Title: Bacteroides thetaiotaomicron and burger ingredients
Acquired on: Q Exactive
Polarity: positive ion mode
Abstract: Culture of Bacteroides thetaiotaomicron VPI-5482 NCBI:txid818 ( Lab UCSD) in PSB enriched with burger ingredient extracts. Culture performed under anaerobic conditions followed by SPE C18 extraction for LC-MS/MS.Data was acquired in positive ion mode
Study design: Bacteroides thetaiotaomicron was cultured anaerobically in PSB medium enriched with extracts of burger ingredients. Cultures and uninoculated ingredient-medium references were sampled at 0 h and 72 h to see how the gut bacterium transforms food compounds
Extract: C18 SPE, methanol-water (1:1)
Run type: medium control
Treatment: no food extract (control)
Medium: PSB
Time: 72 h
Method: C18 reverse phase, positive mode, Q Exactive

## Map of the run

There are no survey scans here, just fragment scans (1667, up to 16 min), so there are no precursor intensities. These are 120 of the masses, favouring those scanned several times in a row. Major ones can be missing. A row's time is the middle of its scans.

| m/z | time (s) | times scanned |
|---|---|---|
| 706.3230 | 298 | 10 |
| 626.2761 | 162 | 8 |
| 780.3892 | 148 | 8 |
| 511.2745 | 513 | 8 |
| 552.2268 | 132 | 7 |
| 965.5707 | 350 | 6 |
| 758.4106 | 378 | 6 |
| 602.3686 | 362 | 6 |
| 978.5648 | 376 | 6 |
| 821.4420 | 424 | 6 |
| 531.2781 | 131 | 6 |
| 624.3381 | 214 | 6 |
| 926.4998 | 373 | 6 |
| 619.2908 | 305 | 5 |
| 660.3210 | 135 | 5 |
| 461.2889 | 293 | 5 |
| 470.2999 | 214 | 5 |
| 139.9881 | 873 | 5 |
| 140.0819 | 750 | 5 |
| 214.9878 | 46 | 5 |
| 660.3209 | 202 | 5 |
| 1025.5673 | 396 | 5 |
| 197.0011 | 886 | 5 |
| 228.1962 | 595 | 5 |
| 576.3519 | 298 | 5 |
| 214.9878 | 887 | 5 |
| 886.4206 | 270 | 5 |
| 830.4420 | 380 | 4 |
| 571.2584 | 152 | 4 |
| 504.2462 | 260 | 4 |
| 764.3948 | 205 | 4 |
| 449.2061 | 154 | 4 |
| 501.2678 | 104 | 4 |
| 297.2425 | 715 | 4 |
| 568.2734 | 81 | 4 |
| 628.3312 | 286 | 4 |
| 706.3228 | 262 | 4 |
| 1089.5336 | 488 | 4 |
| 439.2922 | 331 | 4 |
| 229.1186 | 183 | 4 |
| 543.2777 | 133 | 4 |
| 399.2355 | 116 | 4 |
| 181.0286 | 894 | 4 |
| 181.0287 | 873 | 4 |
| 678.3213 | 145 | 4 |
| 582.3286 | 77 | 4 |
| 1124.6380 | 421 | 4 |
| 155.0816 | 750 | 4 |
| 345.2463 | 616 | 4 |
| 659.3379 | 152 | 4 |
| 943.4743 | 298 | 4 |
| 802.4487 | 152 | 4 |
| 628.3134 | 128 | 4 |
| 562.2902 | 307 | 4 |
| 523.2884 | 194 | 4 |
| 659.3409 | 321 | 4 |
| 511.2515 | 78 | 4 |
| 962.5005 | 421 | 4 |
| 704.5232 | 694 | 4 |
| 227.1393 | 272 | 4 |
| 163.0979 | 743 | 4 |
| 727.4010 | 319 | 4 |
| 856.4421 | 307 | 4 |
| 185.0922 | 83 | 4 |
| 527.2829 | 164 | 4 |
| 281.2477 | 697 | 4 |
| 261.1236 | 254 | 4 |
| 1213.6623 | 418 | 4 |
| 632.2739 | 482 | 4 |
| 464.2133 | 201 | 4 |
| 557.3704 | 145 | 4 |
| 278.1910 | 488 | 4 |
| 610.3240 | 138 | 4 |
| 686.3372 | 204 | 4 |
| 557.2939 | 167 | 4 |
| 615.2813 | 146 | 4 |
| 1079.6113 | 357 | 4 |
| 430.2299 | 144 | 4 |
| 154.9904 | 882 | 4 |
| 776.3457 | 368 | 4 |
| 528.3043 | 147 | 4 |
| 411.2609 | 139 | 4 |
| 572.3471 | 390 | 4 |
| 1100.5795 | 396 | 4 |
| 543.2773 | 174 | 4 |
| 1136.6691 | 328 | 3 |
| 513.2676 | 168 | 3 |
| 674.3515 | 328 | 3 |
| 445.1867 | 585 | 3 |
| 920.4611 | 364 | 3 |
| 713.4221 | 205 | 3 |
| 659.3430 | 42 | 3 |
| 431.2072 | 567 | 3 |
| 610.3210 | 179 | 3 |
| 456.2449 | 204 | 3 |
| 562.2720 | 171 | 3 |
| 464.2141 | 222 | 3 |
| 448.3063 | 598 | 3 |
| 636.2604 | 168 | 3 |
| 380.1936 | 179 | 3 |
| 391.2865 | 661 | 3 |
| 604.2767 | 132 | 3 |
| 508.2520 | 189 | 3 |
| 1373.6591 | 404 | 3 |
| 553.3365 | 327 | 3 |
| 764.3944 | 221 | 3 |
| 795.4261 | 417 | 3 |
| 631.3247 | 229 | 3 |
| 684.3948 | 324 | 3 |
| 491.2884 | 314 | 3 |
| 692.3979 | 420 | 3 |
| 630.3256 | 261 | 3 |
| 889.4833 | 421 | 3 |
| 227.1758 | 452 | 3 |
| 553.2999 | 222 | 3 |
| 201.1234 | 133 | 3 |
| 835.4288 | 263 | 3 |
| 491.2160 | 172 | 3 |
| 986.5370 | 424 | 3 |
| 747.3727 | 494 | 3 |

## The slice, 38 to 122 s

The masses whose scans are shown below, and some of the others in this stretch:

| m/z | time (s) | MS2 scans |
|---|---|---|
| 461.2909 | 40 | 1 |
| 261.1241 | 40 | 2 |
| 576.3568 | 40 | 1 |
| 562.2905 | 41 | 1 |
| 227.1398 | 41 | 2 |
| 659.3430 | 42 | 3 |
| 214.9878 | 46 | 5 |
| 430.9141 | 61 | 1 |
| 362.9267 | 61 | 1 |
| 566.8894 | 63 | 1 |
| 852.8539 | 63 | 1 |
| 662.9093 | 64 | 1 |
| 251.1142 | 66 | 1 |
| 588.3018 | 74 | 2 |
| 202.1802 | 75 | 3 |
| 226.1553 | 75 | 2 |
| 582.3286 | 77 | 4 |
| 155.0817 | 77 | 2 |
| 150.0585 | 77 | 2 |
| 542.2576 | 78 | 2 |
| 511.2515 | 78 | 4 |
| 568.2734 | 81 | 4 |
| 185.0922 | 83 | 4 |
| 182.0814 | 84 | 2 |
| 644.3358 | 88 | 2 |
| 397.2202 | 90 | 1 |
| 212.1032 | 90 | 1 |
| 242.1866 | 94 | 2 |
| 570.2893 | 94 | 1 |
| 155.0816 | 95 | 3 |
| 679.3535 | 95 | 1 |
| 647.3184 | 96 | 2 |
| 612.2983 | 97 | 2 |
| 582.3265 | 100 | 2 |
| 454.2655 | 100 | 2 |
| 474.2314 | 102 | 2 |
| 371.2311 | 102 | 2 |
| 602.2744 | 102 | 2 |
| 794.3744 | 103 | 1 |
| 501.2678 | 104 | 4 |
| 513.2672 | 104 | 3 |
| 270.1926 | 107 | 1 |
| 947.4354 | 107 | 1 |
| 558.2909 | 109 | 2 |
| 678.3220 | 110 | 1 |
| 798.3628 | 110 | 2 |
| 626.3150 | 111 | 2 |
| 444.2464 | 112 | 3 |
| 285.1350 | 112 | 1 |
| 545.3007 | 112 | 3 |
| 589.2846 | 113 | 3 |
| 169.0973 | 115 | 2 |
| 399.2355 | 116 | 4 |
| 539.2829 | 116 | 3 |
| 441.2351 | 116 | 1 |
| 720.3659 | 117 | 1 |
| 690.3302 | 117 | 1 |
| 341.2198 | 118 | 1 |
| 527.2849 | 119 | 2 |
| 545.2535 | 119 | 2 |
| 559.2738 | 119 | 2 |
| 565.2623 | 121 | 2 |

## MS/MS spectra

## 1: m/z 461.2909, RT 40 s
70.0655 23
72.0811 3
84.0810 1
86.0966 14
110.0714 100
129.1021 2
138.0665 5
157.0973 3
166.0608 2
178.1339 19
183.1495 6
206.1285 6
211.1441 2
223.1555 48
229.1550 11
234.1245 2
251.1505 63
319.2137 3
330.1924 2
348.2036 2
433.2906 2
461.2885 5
Fragments with one fitting formula: 138.0665 C6H8N3O+, 110.0714 C5H8N3+, 86.0966 C5H12N+, 70.0655 C4H8N+. Commonly read as 110.0714 (histidine immonium), 70.0655 (proline immonium), though other structures fit. Formula: undetermined. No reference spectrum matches.

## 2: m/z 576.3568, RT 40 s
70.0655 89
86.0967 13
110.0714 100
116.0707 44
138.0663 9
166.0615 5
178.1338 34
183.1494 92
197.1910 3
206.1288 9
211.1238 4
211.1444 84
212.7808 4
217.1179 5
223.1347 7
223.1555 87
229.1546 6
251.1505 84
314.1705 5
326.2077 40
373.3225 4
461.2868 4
Fragments with one fitting formula: 138.0663 C6H8N3O+, 116.0707 C5H10NO2+, 110.0714 C5H8N3+, 86.0967 C5H12N+, 70.0655 C4H8N+. Commonly read as 110.0714 (histidine immonium), 70.0655 (proline immonium), though other structures fit. Formula: undetermined. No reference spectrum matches.

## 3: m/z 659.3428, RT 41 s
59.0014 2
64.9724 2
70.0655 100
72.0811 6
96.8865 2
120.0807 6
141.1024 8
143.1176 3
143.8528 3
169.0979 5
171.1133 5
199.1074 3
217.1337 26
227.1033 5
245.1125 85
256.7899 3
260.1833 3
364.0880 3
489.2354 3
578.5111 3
[M+H]+ of C32H46N6O9; probably CC(NC(=O)C(N)C(C)C)C(=O)N1CCCC1C(=O)NC(Cc1ccccc1)C(=O)N1CCCC1C(=O)NC(CCC(=O)O)C(=O)O or a near isomer. Estimated probability 0.73. Likely class: Carboxylic acids and derivatives.

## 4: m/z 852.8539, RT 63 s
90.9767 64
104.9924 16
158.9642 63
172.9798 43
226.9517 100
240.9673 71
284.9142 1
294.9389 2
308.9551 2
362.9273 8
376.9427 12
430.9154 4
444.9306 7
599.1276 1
Likely salt cluster ion: C13H14O24Na13+. Estimated probability 0.70.

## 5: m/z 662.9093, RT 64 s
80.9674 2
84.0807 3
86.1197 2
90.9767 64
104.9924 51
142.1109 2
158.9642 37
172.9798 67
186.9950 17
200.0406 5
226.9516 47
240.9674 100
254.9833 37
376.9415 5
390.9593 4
Reads as inorganic or metal-containing ion. Estimated probability 0.65.

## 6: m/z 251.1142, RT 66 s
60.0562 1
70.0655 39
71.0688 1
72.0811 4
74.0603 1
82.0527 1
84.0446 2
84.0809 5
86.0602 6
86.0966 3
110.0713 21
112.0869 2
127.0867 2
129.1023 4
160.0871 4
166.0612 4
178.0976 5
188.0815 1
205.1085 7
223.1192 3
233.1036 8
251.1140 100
Ion formula C11H15N4O3+; adduct and structure open. Estimated probability 1.00. Likely class: Carboxylic acids and derivatives.

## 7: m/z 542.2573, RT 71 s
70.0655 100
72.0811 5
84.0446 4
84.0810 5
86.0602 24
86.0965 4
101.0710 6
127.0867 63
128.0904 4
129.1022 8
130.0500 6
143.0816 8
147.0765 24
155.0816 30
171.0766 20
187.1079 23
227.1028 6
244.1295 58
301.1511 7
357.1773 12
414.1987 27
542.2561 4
Ion C22H36N7O9+, likely [M+H]+ of C22H35N7O9; structure open. Estimated probability 0.96. Likely class: Polypeptides.

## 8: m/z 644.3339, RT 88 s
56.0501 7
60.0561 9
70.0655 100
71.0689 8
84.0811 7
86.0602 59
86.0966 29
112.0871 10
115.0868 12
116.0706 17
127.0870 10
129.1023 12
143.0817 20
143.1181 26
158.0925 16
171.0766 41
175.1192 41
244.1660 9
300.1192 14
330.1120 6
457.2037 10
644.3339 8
Ion C26H46N9O10+, likely [M+H]+ of C26H45N9O10; structure open. Estimated probability 0.98. Likely class: Carboxylic acids and derivatives.

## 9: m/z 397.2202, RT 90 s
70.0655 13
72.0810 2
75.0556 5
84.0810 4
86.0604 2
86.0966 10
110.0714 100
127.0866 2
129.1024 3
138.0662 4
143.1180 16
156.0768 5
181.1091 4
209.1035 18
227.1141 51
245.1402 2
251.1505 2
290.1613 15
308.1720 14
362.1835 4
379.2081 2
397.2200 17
Ion C17H29N6O5+, likely [M+H]+ of C17H28N6O5; structure open. Estimated probability 1.00. Likely class: Polypeptides.
Ranked candidates for C17H28N6O5 [M+H]+:
12% CC(C)CC(NC(=O)CN)C(=O)NC(Cc1cnc[nH]1)C(=O)NC(C)C(=O)O (in silico)
10% CCC(C)C(NC(=O)CN)C(=O)NC(Cc1cnc[nH]1)C(=O)NC(C)C(=O)O (in silico)
78% not listed

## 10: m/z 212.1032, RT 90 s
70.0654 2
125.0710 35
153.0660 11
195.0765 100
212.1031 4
Ion C9H14N3O3+, likely [M+H]+ of C9H13N3O3; structure open. Estimated probability 0.94. Likely class: Carboxylic acids and derivatives.
Ranked candidates for C9H13N3O3 [M+H]+:
21% NC(=O)CC1NC(=O)C2CCCN2C1=O (in silico)
79% not listed

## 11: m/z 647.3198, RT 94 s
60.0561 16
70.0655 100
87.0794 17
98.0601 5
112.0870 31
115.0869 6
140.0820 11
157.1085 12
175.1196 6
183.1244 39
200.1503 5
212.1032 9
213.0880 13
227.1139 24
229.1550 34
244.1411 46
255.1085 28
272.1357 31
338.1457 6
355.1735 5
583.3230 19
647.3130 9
Ion formula C26H47N8O9S+; adduct and structure open. Estimated probability 0.90.

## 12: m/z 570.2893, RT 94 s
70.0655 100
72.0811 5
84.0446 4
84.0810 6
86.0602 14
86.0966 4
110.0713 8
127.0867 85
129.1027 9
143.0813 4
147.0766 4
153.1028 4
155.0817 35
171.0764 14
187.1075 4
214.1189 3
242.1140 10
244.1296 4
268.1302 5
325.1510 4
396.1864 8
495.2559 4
Tentative composition C24H40N7O9+. Estimated probability 0.55.

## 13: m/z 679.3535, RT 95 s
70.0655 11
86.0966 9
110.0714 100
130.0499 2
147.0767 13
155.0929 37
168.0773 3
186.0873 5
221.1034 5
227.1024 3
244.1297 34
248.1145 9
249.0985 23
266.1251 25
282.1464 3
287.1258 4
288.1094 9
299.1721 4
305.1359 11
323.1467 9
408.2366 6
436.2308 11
Ion C29H47N10O9+, likely [M+H]+ of C29H46N10O9; structure open. Estimated probability 1.00. Likely class: Polypeptides.
Ranked candidates for C29H46N10O9 [M+H]+:
42% CC(C)CC(NC(=O)CNC(=O)C(CCC(N)=O)NC(=O)C(N)Cc1cnc[nH]1)C(=O)N1CCCC1C(=O)NC(CCC(N)=O)C(=O)O
5% CCC(C)C(NC(=O)CNC(=O)C(CCC(N)=O)NC(=O)C(N)Cc1cnc[nH]1)C(=O)N1CCCC1C(=O)NC(CCC(N)=O)C(=O)O (in silico)
53% not listed

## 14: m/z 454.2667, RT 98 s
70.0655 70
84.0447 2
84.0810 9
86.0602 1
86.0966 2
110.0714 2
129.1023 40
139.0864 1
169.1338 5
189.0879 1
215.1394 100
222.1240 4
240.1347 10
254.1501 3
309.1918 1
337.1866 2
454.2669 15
Ion C21H36N5O6+, likely [M+H]+ of C21H35N5O6; structure open. Estimated probability 0.98.
Ranked candidates for C21H35N5O6 [M+H]+:
21% CC(C)C(NC(=O)C1CCCN1C(=O)C(CCCCN)NC(=O)C1CCC(=O)N1)C(=O)O (in silico)
79% not listed

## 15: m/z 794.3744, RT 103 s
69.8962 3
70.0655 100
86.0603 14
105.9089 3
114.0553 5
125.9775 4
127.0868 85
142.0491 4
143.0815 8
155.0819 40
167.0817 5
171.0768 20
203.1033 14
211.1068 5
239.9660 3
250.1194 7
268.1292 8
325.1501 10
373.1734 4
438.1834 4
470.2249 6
Fragments with one fitting formula: 171.0768 C7H11N2O3+, 155.0819 C7H11N2O2+, 127.0868 C6H11N2O+, 86.0603 C4H8NO+, 70.0655 C4H8N+. Commonly read as 70.0655 (proline immonium), though other structures fit. Formula: undetermined. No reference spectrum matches.

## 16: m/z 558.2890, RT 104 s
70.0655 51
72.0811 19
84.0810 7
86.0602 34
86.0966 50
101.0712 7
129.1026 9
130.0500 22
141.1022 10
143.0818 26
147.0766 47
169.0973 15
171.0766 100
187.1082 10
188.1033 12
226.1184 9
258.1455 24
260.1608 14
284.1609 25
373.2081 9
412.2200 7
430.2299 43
Ion C23H40N7O9+, likely [M+H]+ of C23H39N7O9; structure open. Estimated probability 0.95.

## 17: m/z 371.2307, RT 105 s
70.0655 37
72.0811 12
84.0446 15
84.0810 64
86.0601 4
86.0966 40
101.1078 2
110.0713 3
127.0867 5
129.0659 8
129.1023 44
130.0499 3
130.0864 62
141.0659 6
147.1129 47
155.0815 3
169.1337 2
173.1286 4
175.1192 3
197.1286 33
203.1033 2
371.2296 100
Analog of PyroGlu-Pro-Lys (NCCCCC(NC(=O)C1CCCN1C(=O)C1CCC(=O)N1)C(=O)O); mass difference +16.0313, +CH4. (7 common, 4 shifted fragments) That gives C17H30N4O5 ([M+H]+). Treat the relationship as a lead only.

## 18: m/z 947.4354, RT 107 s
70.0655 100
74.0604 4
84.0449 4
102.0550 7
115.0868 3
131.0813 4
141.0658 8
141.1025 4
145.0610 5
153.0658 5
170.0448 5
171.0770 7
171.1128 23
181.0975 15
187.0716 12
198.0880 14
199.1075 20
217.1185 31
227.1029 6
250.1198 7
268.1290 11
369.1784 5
Tentative composition C38H63N10O18+. Estimated probability 0.78.

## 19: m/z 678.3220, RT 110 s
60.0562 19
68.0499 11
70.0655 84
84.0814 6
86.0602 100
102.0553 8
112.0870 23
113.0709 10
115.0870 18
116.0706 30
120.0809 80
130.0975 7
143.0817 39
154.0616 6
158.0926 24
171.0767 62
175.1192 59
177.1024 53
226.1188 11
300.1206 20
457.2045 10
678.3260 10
Ion C29H44N9O10+, likely [M+H]+ of C29H43N9O10; structure open. Estimated probability 0.95. Likely class: Carboxylic acids and derivatives.
Ranked candidates for C29H43N9O10 [M+H]+:
22% NCC(=O)NC(Cc1ccccc1)C(=O)N1CC(O)CC1C(=O)NCC(=O)NC(CCC(=O)O)C(=O)NC(CCCN=C(N)N)C(=O)O
78% not listed

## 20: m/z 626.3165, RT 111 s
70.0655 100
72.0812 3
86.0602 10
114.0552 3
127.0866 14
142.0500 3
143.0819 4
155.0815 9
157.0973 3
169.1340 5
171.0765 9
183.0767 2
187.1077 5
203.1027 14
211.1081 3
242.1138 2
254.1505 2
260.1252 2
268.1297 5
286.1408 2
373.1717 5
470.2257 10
Ion C27H44N7O10+, likely [M+H]+ of C27H43N7O10; structure open. Estimated probability 0.96. Likely class: Polypeptides.

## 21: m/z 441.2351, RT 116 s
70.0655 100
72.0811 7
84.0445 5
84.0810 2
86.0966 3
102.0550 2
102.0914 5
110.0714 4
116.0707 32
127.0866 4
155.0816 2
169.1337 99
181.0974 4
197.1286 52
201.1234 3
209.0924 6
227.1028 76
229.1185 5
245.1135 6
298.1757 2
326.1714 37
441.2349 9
Ion C20H33N4O7+, likely [M+H]+ of C20H32N4O7; structure open. Estimated probability 0.98.
Ranked candidates for C20H32N4O7 [M+H]+:
22% CC(C)C(NC(=O)C1CCCN1)C(=O)NC(CCC(=O)O)C(=O)N1CCCC1C(=O)O (in silico)
78% not listed

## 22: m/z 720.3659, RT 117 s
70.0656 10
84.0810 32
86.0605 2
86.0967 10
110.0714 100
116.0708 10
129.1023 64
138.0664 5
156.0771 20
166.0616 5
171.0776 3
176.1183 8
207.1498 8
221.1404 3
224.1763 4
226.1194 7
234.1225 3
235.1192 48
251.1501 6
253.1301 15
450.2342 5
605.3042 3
Ion C32H50N9O10+, likely [M+H]+ of C32H49N9O10; structure open. Estimated probability 0.96. Likely class: Polypeptides.

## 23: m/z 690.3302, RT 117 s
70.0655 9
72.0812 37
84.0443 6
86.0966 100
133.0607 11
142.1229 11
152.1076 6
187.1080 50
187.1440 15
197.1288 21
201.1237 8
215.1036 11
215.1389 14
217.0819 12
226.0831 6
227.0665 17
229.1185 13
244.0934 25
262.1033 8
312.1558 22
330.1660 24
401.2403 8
Ion C28H48N7O13+, likely [M+H]+ of C28H47N7O13; structure open. Estimated probability 0.99.

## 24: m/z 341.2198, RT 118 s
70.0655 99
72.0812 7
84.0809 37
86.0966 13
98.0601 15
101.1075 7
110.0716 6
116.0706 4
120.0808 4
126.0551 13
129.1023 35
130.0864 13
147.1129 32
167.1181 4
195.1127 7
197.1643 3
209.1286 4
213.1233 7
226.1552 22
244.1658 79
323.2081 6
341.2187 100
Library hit: prolylprolyllysine; C16H28N4O4; [M+H]+; NCCCCC(NC(=O)C1CCCN1C(=O)C1CCCN1)C(=O)O.

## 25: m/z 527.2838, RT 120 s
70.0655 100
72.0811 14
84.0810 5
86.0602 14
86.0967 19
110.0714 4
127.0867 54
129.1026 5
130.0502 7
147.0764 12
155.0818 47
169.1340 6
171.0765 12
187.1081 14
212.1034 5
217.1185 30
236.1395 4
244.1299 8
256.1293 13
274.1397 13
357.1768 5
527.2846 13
Fragments with one fitting formula: 155.0818 C7H11N2O2+, 127.0867 C6H11N2O+, 86.0967 C5H12N+, 86.0602 C4H8NO+, 70.0655 C4H8N+. Commonly read as 86.0967 (leucine or isoleucine immonium), 70.0655 (proline immonium), though other structures fit. Formula candidates: C23H39N6O8+ 0.11. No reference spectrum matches.

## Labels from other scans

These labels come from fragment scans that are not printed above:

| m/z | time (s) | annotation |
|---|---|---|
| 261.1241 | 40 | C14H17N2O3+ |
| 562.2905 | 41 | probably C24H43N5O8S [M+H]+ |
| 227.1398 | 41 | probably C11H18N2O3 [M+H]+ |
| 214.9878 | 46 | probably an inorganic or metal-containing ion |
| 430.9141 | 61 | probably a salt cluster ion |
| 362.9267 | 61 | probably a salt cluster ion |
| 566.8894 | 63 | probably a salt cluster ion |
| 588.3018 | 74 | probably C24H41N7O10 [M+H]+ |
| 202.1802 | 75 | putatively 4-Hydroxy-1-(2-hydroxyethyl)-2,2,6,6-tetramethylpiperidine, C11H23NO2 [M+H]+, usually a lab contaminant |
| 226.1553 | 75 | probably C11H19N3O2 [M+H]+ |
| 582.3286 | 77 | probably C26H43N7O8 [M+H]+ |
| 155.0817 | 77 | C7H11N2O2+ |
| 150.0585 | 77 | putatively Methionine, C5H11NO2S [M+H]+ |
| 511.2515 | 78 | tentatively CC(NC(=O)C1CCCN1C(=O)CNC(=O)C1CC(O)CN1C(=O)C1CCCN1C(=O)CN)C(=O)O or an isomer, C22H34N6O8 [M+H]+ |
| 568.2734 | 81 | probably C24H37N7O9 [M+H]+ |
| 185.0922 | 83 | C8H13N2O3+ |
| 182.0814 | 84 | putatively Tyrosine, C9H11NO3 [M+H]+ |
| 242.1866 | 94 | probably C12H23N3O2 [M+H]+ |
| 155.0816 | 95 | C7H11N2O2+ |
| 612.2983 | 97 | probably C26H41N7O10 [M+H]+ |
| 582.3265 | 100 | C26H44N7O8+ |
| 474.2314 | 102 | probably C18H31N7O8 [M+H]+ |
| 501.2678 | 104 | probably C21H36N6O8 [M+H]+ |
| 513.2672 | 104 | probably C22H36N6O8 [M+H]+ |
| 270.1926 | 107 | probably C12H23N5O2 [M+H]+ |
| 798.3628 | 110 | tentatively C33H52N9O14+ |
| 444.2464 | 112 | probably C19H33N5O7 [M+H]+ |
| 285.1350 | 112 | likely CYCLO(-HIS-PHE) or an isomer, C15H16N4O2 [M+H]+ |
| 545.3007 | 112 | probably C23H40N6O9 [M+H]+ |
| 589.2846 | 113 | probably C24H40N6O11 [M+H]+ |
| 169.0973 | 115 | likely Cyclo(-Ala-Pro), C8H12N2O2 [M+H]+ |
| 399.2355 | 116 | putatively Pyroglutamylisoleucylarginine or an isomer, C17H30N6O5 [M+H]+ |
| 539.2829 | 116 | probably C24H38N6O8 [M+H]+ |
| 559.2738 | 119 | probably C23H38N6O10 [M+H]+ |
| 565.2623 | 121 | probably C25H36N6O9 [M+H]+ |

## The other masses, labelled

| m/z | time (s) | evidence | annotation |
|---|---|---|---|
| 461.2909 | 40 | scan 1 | not assigned |
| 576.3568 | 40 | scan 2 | not assigned |
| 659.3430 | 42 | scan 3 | likely CC(NC(=O)C(N)C(C)C)C(=O)N1CCCC1C(=O)NC(Cc1ccccc1)C(=O)N1CCCC1C(=O)NC(CCC(=O)O)C(=O)O or an isomer, C32H46N6O9 [M+H]+ |
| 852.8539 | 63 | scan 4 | probably a salt cluster ion |
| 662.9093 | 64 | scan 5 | probably an inorganic or metal-containing ion |
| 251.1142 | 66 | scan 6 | C11H15N4O3+ |
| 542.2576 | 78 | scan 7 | probably C22H35N7O9 [M+H]+ |
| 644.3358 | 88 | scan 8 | probably C26H45N9O10 [M+H]+ |
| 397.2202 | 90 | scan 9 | probably C17H28N6O5 [M+H]+ |
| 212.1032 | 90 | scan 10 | probably C9H13N3O3 [M+H]+ |
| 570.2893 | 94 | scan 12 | tentatively C24H40N7O9+ |
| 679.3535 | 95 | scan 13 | probably C29H46N10O9 [M+H]+ |
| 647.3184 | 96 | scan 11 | C26H47N8O9S+ |
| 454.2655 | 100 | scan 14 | probably C21H35N5O6 [M+H]+ |
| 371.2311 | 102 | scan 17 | probably C17H30N4O5 [M+H]+ |
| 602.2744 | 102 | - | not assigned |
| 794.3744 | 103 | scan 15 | not assigned |
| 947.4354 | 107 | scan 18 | tentatively C38H63N10O18+ |
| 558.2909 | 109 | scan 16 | probably C23H39N7O9 [M+H]+ |
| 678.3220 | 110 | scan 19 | probably C29H43N9O10 [M+H]+ |
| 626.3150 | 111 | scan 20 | probably C27H43N7O10 [M+H]+ |
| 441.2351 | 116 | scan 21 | probably C20H32N4O7 [M+H]+ |
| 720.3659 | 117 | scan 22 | probably C32H49N9O10 [M+H]+ |
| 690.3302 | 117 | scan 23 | probably C28H47N7O13 [M+H]+ |
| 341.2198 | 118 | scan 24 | putatively prolylprolyllysine, C16H28N4O4 [M+H]+ |
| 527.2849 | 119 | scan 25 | not assigned |
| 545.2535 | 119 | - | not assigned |